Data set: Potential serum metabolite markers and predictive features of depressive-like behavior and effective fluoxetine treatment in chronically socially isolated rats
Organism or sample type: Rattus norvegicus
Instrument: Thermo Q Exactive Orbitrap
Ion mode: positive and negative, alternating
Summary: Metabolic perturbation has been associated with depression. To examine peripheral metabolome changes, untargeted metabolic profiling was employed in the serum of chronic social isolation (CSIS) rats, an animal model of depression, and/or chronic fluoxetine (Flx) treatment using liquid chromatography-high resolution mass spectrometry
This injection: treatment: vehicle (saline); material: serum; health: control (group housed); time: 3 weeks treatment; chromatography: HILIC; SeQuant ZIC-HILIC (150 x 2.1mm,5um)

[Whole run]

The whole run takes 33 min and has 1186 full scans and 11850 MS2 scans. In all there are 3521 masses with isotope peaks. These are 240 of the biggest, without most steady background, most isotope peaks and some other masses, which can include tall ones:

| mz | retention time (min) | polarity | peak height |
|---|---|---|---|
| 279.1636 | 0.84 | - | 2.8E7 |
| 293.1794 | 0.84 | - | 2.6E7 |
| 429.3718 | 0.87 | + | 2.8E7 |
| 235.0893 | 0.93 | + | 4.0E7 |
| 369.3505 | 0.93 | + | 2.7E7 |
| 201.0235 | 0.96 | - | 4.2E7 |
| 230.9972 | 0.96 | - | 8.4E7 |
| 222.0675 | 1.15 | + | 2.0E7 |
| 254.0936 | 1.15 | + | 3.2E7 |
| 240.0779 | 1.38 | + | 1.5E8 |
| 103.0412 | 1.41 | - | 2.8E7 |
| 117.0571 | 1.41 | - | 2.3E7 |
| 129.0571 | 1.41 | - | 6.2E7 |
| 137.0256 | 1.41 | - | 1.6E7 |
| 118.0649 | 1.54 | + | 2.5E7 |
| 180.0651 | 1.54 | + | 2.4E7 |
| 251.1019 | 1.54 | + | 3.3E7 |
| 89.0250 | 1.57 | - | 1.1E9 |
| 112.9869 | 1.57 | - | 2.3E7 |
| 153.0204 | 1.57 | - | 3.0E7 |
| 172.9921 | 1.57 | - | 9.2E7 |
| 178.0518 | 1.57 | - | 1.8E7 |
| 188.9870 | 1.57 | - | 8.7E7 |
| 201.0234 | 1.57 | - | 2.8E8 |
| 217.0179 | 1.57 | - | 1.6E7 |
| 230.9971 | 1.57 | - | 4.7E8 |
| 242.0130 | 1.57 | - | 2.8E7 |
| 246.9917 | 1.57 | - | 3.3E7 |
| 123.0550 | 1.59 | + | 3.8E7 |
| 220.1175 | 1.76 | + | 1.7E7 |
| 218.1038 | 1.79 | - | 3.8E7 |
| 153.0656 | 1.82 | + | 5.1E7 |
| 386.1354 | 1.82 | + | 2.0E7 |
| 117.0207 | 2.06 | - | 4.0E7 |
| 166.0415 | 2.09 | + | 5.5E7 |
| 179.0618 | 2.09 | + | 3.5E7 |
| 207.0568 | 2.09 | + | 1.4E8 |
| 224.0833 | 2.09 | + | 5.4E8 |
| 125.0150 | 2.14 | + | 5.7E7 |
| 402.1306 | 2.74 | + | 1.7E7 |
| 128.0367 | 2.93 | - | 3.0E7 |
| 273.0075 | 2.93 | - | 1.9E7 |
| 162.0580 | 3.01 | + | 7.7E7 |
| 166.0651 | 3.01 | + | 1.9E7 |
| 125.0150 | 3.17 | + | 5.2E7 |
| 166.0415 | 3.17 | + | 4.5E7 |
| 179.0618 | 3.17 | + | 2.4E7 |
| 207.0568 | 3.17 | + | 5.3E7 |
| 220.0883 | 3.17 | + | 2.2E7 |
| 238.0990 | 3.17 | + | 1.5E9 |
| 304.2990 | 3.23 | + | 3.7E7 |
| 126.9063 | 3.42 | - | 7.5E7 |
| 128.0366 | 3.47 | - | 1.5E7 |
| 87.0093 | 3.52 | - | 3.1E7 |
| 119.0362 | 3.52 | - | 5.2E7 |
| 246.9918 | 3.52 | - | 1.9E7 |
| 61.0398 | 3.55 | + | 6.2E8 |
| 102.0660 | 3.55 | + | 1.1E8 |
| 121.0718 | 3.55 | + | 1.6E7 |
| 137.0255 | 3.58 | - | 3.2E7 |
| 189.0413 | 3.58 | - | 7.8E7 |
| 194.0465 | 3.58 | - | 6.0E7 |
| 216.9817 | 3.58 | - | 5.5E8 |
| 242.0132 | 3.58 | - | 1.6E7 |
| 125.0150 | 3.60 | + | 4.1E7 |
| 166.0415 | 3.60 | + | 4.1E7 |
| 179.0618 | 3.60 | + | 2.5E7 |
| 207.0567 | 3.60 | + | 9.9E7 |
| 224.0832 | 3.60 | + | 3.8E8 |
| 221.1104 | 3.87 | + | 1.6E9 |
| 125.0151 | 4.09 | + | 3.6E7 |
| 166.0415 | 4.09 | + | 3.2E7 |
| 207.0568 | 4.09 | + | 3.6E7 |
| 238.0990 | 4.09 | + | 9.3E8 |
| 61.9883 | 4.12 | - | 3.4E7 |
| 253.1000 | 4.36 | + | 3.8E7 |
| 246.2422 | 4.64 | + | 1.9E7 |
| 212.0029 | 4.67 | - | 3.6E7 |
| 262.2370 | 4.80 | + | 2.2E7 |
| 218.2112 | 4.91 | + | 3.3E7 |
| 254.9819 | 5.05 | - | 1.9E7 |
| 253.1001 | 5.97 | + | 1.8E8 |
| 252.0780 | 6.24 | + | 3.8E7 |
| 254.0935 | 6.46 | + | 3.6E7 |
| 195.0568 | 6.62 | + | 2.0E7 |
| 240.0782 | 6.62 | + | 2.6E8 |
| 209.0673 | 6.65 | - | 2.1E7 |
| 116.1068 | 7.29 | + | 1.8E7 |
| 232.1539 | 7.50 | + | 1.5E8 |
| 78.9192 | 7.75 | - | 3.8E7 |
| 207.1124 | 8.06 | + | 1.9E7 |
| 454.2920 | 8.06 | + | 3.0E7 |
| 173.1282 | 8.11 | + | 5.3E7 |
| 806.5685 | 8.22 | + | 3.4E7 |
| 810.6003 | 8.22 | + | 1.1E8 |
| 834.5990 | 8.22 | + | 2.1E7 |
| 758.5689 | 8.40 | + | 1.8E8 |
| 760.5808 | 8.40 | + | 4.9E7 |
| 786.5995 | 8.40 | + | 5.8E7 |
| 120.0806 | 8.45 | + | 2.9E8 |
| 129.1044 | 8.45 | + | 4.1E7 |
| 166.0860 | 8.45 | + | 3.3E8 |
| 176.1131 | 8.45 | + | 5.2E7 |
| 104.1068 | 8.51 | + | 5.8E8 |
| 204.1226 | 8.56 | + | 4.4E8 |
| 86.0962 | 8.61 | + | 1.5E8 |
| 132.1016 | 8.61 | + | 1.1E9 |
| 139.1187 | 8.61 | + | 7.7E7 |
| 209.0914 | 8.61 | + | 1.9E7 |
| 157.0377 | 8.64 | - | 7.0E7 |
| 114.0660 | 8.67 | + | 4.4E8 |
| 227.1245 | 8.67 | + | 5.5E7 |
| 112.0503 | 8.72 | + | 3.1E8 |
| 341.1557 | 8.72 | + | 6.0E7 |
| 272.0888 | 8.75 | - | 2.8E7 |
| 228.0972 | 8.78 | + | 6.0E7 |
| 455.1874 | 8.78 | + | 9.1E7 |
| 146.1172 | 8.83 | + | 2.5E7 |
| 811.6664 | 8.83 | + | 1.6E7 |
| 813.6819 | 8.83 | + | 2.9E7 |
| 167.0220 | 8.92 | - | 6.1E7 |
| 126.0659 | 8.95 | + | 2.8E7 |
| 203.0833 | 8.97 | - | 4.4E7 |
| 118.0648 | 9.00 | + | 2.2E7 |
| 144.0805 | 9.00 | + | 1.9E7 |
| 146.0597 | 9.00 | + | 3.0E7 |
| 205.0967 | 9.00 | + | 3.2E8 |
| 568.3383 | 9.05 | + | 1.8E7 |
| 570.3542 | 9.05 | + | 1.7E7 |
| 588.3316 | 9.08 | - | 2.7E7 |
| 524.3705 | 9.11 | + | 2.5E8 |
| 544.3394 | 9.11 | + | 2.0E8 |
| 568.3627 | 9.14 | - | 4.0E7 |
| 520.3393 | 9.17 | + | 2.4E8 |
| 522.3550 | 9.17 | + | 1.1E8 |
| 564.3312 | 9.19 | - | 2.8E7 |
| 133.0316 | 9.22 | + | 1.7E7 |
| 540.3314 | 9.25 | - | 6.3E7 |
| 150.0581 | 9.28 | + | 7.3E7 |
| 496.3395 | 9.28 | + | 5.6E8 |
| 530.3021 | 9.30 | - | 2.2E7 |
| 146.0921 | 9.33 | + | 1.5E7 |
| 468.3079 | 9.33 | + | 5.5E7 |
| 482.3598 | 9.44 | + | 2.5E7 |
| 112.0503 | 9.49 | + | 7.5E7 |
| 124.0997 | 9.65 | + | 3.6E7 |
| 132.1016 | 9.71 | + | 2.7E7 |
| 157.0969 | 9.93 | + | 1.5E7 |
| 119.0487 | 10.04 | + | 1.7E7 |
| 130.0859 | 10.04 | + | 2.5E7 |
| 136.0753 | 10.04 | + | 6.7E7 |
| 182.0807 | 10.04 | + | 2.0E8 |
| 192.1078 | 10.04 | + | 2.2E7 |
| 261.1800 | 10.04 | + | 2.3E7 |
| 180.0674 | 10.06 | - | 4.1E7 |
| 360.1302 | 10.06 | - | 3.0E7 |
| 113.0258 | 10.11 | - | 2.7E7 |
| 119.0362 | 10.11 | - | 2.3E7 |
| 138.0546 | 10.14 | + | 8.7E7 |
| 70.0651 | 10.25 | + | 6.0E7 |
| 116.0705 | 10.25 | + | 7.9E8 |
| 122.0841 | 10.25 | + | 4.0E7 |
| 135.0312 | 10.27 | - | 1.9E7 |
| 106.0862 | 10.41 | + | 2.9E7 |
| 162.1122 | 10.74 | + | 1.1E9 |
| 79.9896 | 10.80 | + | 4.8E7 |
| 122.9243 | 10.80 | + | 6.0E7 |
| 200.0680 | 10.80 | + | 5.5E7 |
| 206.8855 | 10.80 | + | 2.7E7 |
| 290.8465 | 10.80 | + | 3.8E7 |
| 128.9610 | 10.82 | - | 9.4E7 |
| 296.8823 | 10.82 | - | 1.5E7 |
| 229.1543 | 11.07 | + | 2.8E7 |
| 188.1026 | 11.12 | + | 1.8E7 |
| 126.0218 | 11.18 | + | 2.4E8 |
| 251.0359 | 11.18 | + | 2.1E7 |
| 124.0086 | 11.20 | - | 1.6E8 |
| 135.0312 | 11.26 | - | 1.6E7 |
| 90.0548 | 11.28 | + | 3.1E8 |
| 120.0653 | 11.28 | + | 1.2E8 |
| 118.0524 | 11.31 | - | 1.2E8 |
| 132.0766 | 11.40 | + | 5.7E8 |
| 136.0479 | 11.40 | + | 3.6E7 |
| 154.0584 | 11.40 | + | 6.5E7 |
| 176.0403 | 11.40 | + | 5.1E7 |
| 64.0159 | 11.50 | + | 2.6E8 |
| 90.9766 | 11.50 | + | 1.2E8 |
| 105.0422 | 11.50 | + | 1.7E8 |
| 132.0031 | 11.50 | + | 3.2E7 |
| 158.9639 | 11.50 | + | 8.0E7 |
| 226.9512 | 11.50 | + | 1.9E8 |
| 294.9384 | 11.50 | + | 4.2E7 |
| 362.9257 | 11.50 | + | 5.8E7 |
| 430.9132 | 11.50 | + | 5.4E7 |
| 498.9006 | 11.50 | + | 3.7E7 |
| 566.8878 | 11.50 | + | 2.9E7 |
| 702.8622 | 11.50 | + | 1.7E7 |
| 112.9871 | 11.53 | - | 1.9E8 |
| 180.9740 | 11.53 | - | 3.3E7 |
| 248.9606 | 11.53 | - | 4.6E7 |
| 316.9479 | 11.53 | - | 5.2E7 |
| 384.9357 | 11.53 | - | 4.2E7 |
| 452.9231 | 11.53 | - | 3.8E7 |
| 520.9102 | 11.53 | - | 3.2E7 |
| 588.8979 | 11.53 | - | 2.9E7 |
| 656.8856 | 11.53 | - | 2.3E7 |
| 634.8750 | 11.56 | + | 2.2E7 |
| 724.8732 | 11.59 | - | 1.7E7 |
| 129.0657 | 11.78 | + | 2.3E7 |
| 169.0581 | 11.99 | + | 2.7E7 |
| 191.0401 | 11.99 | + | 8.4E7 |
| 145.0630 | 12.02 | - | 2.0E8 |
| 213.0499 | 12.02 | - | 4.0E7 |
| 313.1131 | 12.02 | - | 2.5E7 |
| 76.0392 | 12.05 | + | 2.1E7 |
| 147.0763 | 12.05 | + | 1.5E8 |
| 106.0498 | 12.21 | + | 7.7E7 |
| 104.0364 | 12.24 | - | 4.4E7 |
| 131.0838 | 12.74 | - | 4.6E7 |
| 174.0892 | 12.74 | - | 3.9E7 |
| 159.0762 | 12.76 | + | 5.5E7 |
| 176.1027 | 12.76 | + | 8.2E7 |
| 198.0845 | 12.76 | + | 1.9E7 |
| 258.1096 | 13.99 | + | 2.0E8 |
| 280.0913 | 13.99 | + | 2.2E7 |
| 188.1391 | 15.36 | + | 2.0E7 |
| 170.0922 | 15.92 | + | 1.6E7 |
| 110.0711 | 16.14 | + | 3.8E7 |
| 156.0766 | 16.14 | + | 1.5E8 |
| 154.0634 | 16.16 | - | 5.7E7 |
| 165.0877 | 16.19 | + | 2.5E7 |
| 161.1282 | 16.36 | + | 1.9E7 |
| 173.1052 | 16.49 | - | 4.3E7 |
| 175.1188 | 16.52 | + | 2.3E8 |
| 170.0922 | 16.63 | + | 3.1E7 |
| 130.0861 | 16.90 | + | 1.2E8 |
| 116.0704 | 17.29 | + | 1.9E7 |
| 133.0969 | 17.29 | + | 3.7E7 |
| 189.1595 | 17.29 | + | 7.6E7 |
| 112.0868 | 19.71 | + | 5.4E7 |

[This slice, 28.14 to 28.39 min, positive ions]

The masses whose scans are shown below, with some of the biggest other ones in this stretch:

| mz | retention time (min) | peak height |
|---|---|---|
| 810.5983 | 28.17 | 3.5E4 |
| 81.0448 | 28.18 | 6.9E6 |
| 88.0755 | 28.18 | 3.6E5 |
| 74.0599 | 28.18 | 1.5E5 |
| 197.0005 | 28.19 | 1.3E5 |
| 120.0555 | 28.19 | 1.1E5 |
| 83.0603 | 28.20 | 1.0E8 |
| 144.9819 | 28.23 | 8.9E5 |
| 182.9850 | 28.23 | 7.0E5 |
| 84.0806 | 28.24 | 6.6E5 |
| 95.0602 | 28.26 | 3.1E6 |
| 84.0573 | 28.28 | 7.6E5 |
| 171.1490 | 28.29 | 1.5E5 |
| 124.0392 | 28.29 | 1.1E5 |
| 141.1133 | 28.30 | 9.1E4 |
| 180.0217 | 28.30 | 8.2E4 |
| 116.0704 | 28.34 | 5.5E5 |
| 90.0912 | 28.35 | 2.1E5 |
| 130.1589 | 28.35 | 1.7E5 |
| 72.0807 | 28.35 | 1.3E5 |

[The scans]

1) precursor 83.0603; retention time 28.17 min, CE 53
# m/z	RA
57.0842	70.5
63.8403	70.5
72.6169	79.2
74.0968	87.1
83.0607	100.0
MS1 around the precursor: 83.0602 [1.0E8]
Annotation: The ion is C4H7N2+. This scan alone may not settle the call. Some main peaks are unassigned, so the spectrum may be mixed.

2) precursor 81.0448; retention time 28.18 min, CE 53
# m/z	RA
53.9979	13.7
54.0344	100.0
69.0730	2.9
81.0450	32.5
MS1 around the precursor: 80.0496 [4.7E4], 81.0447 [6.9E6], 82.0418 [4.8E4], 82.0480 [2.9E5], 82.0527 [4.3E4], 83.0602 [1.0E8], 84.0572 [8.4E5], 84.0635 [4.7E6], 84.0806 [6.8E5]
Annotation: C4H5N2+; most likely C4H4N2 as [M+H]+. No structure assigned. Confidence 0.77.
Ranked candidates for C4H4N2 [M+H]+:
- Pyrimidine, c1cncnc1 (37%)
- Pyrazine, c1cnccn1 (14%)
- Pyridazine, c1ccnnc1 (4%)
- something else (45%)
Fragment ions:
- 81.0450: C4H5N2+ precursor
- 54.0344: C3H4N+ loss of HCN

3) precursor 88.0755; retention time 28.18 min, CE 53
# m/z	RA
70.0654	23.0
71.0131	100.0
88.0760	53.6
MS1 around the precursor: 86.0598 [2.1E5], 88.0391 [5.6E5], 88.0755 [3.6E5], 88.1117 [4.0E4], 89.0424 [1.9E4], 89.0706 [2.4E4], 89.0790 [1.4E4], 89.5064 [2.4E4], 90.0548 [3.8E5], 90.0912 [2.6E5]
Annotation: C4H10NO+; most likely C4H9NO as [M+H]+. No structure assigned. Some main peaks are unassigned, so the spectrum may be mixed. The spectrum may be mixed.

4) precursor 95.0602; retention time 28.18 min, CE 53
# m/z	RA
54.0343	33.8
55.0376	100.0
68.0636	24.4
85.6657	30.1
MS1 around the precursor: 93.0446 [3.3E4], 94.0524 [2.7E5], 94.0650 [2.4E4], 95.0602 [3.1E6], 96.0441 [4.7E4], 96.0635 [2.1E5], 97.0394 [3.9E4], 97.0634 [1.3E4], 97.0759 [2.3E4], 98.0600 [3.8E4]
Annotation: Tentative composition C5H7N2+. Some main peaks are unassigned, so the spectrum may be mixed.

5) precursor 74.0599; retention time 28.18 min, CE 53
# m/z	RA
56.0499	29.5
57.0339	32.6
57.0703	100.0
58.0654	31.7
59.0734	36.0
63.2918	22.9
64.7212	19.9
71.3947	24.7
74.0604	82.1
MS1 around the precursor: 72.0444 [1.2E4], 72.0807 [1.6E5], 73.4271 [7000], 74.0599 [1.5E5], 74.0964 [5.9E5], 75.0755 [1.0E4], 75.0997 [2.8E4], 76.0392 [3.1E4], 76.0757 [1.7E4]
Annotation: The ion is C3H8NO+. This scan alone may not settle the call. The spectrum may be mixed.

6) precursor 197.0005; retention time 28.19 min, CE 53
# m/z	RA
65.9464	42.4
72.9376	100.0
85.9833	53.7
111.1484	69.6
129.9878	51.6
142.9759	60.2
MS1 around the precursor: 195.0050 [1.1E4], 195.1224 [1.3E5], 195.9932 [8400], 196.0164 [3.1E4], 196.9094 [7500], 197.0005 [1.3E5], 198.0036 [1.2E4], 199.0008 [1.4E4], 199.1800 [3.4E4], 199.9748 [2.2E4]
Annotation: Likely inorganic or metal-containing ion. Confidence 0.65.

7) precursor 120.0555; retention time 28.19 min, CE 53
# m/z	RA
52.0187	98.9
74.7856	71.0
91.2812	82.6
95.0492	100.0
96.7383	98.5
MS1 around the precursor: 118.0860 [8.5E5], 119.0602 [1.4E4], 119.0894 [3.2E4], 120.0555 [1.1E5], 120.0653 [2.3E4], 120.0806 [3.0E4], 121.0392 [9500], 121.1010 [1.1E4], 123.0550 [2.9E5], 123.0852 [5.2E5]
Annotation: Tentative composition C6H6N3+. Some main peaks are unassigned, so the spectrum may be mixed.

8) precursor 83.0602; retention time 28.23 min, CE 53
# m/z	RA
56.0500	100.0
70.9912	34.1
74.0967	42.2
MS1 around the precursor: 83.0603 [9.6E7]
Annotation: C4H7N2+; most likely C4H6N2 as [M+H]+. No structure assigned. Confidence 0.77.
Ranked candidates for C4H6N2 [M+H]+:
- Fomepizole, Cc1cn[nH]c1 (41%)
- 1-Methylimidazole, Cn1ccnc1 (12%)
- 4-methylimidazole, Cc1cnc[nH]1 (5%)
- something else (42%)
Fragment ions:
- 56.0500: C3H6N+ loss of HCN

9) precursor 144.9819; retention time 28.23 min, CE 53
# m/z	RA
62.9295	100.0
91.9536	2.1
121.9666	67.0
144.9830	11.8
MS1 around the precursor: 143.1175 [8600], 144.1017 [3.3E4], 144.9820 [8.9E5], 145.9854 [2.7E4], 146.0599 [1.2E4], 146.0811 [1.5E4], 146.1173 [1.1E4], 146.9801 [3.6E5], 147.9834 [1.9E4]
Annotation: Likely inorganic or metal-containing ion. This scan alone may not settle the call. Confidence 0.78.

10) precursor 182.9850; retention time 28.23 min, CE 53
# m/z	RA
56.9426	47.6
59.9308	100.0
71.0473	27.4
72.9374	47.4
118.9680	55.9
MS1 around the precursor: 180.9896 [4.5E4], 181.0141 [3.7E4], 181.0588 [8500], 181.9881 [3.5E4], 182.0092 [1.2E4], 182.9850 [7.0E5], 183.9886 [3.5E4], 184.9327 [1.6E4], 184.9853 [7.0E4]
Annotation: Likely inorganic or metal-containing ion. Confidence 0.80.

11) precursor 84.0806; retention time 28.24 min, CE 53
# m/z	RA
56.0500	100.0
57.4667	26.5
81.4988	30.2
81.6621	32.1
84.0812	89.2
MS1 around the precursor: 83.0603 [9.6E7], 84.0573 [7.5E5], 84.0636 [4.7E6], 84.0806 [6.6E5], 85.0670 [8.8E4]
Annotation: The ion is C5H10N+. This scan alone may not settle the call. Confidence 0.98. The spectrum may be mixed.
Ranked candidates for C5H11NO [M+H-H2O]+:
- N-Butylformamide, CCCCNC=O (16%)
- Diethylformamide, CCN(C=O)CC (3%)
- something else (81%)
Fragment ions:
- 84.0812: C5H10N+ precursor
- 56.0500: C3H6N+ loss of C2H4

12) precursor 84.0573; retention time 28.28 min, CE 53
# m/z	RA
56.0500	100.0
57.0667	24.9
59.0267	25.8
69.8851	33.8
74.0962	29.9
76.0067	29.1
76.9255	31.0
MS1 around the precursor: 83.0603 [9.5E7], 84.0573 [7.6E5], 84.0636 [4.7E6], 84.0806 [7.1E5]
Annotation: Formula: undetermined. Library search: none. The spectrum may be mixed.

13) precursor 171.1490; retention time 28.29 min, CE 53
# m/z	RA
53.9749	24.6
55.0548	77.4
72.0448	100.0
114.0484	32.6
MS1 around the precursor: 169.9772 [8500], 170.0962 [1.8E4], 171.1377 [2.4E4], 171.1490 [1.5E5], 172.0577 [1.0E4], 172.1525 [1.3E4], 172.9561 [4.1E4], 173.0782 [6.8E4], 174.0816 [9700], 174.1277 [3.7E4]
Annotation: C9H19N2O+; most likely C9H18N2O as [M+H]+. No structure assigned. Confidence 0.73.
Ranked candidates for C9H18N2O [M+H]+:
- 3-Cyclohexyl-1,1-dimethylurea, CN(C)C(=O)NC1CCCCC1 (25%)
- something else (75%)
Fragment ions:
- 72.0448: C3H6NO+ loss of C6H13N
- 55.0548: C4H7+

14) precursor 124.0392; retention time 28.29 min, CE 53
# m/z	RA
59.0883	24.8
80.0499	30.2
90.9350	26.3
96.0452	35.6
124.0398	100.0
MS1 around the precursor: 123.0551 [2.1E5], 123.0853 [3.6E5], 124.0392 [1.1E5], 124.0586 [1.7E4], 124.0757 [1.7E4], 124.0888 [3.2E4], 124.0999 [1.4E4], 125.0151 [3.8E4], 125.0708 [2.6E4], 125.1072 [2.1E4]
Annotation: C6H6NO2+; most likely C6H5NO2 as [M+H]+. No structure assigned. Confidence 0.89.
Ranked candidates for C6H5NO2 [M+H]+:
- nicotinic acid, O=C(O)c1cccnc1 (47%)
- Isonicotinic acid, O=C(O)c1ccncc1 (32%)
- something else (21%)
Fragment ions:
- 124.0398: C6H6NO2+ precursor
- 96.0452: C5H6NO+ loss of CO
- 80.0499: C5H6N+ loss of CO2

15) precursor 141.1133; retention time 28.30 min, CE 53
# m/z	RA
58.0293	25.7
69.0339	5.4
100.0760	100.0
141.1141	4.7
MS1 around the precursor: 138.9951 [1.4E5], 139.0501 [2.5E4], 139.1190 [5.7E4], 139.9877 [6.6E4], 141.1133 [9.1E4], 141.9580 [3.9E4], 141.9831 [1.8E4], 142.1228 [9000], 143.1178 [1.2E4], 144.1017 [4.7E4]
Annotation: Tentative composition C6H13N4+. Some main peaks are unassigned, so the spectrum may be mixed.

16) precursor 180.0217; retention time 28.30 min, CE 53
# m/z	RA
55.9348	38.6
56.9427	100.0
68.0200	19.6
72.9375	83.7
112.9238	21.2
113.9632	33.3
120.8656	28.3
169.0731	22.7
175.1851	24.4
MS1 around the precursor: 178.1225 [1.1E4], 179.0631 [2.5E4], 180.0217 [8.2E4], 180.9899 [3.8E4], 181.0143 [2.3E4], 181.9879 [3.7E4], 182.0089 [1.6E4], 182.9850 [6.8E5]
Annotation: Likely inorganic or metal-containing ion. Confidence 0.80.

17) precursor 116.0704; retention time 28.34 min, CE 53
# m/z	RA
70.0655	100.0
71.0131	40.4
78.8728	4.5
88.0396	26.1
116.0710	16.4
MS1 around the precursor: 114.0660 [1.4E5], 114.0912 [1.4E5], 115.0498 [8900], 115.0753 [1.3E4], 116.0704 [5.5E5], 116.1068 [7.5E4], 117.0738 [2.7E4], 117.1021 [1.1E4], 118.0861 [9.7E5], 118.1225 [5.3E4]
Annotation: [M+H]+ of C5H9NO2; best candidate, uncertain: Proline, O=C(O)C1CCCN1. Confidence 0.59.
Ranked candidates for C5H9NO2 [M+H]+:
- Proline, O=C(O)C1CCCN1 (59%)
- something else (41%)
Fragment ions:
- 116.0710: C5H10NO2+ precursor
- 88.0396: C3H6NO2+ loss of C2H4
- 71.0131: C3H3O2+ loss of C2H7N
- 70.0655: C4H8N+ loss of CH2O2

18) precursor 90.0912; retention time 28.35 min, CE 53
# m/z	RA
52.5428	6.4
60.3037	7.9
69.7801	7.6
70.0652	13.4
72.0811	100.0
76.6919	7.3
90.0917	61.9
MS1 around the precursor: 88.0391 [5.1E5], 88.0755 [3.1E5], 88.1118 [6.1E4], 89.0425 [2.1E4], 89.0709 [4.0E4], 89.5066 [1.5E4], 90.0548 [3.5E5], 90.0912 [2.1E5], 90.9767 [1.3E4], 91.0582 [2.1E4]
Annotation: [M+H]+ of C4H11NO; a weak lead is Dimethylethanolamine, CN(C)CCO or something close to it. Confidence 0.52. The spectrum may be mixed.
Ranked candidates for C4H11NO [M+H]+:
- Dimethylethanolamine, CN(C)CCO (45%)
- something else (55%)
Fragment ions:
- 90.0917: C4H12NO+ precursor
- 72.0811: C4H10N+ loss of H2O

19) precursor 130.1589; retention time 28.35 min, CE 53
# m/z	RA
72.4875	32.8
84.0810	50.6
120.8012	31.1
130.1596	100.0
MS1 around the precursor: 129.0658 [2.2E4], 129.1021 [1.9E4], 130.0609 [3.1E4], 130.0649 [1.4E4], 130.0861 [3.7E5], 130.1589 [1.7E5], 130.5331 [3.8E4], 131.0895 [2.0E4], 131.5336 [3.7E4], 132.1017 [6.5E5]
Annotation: Tentative composition C8H20N+. This scan alone may not settle the call. The spectrum may be mixed.

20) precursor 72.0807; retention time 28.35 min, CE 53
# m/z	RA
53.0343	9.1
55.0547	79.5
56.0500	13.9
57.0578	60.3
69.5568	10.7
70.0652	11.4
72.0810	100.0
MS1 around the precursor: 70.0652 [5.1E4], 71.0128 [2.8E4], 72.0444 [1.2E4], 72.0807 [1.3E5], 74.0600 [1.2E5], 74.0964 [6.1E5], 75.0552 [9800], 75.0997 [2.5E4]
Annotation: The ion is C4H10N+. Confidence 1.00.
Fragment ions:
- 72.0810: C4H10N+ precursor
- 56.0500: C3H6N+ loss of CH4
- 55.0547: C4H7+ loss of NH3

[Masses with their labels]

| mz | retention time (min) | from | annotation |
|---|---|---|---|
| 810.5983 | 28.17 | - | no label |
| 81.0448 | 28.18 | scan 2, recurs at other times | probably C4H4N2 [M+H]+ (perhaps background, or a peak's tail) |
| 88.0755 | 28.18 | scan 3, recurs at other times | probably C4H9NO [M+H]+ (the spectrum may be mixed) (perhaps background, or a peak's tail) |
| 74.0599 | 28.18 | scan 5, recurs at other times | probably C3H8NO+ (the spectrum may be mixed) (perhaps background, or a peak's tail) |
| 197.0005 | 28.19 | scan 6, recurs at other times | probably an inorganic or metal-containing ion (perhaps background, or a peak's tail) |
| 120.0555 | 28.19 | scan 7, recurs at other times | tentatively C6H6N3+ (the spectrum may be mixed) (perhaps background, or a peak's tail) |
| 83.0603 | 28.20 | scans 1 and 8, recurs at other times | probably C4H6N2 [M+H]+ (perhaps background, or a peak's tail) |
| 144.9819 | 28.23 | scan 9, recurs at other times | probably an inorganic or metal-containing ion (perhaps background, or a peak's tail) |
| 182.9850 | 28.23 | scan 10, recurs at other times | probably an inorganic or metal-containing ion (perhaps background, or a peak's tail) |
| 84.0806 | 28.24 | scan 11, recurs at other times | probably C5H10N+ (the spectrum may be mixed) (perhaps background, or a peak's tail) |
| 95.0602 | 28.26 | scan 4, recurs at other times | tentatively C5H7N2+ (the spectrum may be mixed) (perhaps background, or a peak's tail) |
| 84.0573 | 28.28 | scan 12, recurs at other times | no label (perhaps background, or a peak's tail) |
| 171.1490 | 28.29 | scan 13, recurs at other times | probably C9H18N2O [M+H]+ (perhaps background, or a peak's tail) |
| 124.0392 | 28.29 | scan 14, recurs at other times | probably C6H5NO2 [M+H]+ (perhaps background, or a peak's tail) |
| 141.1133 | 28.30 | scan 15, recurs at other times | tentatively C6H13N4+ (the spectrum may be mixed) (perhaps background, or a peak's tail) |
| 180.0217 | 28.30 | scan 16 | probably an inorganic or metal-containing ion |
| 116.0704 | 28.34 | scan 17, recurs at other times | tentatively Proline, C5H9NO2 [M+H]+ (perhaps background, or a peak's tail) |
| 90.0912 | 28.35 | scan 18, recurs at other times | tentatively Dimethylethanolamine or an isomer, C4H11NO [M+H]+ (the spectrum may be mixed) (perhaps background, or a peak's tail) |
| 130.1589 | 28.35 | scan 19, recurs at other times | tentatively C8H20N+ (the spectrum may be mixed) (perhaps background, or a peak's tail) |
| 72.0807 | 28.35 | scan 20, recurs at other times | C4H10N+ (perhaps background, or a peak's tail) |